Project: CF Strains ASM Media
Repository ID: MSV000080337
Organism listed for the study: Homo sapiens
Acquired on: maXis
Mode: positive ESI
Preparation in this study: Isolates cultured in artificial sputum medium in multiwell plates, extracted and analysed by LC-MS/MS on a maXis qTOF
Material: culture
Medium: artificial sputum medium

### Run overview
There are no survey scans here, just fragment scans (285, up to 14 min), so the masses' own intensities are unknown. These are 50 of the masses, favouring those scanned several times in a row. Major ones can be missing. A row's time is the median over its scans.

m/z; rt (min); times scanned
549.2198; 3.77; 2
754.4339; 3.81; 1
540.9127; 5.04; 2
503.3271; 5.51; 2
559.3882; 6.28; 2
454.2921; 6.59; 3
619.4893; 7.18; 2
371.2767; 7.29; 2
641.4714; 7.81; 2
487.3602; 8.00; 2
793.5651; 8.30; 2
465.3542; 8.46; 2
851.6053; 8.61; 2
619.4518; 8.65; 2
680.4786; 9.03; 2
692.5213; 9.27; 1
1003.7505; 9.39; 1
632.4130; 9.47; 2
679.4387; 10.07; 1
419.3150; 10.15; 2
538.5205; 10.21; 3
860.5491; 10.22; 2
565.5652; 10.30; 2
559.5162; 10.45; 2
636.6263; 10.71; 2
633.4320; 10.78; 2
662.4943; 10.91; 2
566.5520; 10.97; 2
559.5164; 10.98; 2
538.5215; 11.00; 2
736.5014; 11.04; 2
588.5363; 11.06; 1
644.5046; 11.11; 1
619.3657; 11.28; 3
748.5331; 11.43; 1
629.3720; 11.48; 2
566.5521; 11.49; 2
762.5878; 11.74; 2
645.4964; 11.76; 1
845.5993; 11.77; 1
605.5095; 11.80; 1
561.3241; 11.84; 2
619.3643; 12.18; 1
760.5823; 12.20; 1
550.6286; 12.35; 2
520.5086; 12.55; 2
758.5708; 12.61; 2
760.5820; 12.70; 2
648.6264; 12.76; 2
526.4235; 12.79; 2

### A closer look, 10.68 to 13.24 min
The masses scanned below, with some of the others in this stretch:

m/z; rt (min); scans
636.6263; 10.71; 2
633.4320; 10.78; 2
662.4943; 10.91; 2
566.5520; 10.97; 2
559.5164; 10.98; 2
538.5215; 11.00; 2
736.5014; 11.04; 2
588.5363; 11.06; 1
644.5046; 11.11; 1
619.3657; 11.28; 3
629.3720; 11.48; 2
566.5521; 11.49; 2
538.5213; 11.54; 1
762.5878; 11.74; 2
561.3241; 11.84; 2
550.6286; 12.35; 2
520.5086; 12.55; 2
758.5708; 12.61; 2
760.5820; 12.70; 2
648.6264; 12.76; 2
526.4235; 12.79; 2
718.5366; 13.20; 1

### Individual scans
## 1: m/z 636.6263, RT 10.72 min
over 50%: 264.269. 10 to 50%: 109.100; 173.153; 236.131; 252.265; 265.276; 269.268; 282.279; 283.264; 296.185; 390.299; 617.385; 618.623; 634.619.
Cer 18:1;O2/23:0, C41H81NO3, [M+H]+; ceramide by its class-specific fragments.
Peaks: 173.153: C10H21O2+; 264.269: C18H34N+; 282.279: C18H36NO+; 283.264: C18H35O2+; 618.623: C41H80NO2+ loss of H2O

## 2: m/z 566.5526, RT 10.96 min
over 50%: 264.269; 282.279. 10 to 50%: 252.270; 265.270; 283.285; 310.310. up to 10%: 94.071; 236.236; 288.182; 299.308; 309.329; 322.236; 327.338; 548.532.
Cer 18:1;O2/18:0, C36H71NO3, [M+H]+; ceramide by its class-specific fragments. Double-bond positions are not determined.
Peaks: 236.236: C16H30N+; 252.270: C17H34N+; 264.269: C18H34N+; 282.279: C18H36NO+; 310.310: C20H40NO+

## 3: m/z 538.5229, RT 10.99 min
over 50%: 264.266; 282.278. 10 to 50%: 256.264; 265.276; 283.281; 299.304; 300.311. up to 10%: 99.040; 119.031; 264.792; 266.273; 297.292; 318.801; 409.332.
Fragments are those of a ceramide. Mass fits Cer 18:1;O2/16:0, C34H67NO3, as [M+H]+. Double-bond positions are not determined.
Peaks: 256.264: C16H34NO+; 282.278: C18H36NO+

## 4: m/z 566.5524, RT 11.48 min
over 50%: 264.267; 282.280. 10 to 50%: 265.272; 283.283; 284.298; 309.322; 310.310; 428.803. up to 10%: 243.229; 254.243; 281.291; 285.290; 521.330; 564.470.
Level 3: Cer 18:1;O2/18:0 | C36H71NO3 | [M+H]+. Double-bond positions are not determined.
Peaks: 264.267: C18H34N+; 282.280: C18H36NO+; 310.310: C20H40NO+

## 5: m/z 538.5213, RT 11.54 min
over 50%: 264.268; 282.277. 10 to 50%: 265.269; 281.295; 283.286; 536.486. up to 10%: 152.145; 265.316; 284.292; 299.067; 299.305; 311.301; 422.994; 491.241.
Level 3: Cer 18:1;O2/16:0 | C34H67NO3 | [M+H]+.
Peaks: 264.268: C18H34N+

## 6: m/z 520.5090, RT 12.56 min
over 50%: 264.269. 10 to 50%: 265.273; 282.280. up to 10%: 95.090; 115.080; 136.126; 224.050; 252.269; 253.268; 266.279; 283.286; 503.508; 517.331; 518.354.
ceramide; Cer 18:1;O2/16:0; C34H67NO3; [M+H-H2O]+.
Peaks: 252.269: C17H34N+; 264.269: C18H34N+; 282.280: C18H36NO+

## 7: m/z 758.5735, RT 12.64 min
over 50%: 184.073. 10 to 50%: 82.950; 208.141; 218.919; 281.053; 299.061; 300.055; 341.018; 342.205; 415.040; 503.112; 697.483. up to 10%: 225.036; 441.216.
Level 3: PC 34:2 | C42H80NO8P | [M+H]+.
Peaks: 184.073: C5H15NO4P+

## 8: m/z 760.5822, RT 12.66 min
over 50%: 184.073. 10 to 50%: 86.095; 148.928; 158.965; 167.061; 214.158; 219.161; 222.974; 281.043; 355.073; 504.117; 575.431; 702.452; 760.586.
[M+H]+ of PC 34:1, C42H82NO8P (rule-based lipid annotation). Only the total of carbons and double bonds is known.
Peaks: 184.073: C5H15NO4P+; 214.158: C15H20N+; 760.586: precursor

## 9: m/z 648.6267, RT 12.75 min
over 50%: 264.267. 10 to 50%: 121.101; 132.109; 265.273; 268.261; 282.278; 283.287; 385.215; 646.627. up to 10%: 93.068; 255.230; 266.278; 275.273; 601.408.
Fragments are those of a ceramide. Mass fits Cer 18:1;O2/24:1, C42H81NO3, as [M+H]+.
Peaks: 121.101: C9H13+; 255.230: C16H31O2+; 264.267: C18H34N+; 275.273: C20H35+; 282.278: C18H36NO+

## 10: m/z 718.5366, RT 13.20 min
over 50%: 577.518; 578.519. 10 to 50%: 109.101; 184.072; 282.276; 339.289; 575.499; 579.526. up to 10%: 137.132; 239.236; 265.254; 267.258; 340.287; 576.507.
The ion is C39H77NO8P+. Likely class: Glycerophospholipids.
Peaks: 109.101: C8H13+; 137.132: C10H17+; 184.072: C5H15NO4P+; 239.236: C16H31O+; 265.254: C18H33O+; 339.289: C21H39O3+; 340.287: C20H38NO3+; 576.507: C33H71NO4P+ loss of C6H6O4; 577.518: C37H69O4+ loss of C2H8NO4P

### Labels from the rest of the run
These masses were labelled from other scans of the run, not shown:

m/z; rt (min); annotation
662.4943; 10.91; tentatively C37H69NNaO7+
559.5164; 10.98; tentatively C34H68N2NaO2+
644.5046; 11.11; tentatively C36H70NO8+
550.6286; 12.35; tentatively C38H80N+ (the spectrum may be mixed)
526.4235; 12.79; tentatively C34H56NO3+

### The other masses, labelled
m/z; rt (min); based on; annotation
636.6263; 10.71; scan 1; Cer 18:1;O2/23:0, C41H81NO3 [M+H]+
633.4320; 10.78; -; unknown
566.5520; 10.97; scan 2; Cer 18:1;O2/18:0, C36H71NO3 [M+H]+
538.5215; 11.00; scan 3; Cer 18:1;O2/16:0, C34H67NO3 [M+H]+
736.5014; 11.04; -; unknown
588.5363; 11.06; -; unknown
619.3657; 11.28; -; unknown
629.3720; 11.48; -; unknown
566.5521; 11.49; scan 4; Cer 18:1;O2/18:0, C36H71NO3 [M+H]+
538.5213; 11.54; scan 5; Cer 18:1;O2/16:0, C34H67NO3 [M+H]+
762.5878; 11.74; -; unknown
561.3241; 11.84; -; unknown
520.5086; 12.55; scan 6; Cer 18:1;O2/16:0, C34H67NO3 [M+H-H2O]+
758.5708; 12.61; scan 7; PC 34:2, C42H80NO8P [M+H]+
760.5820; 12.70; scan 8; PC 34:1, C42H82NO8P [M+H]+
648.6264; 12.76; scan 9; Cer 18:1;O2/24:1, C42H81NO3 [M+H]+
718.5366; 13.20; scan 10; C39H77NO8P+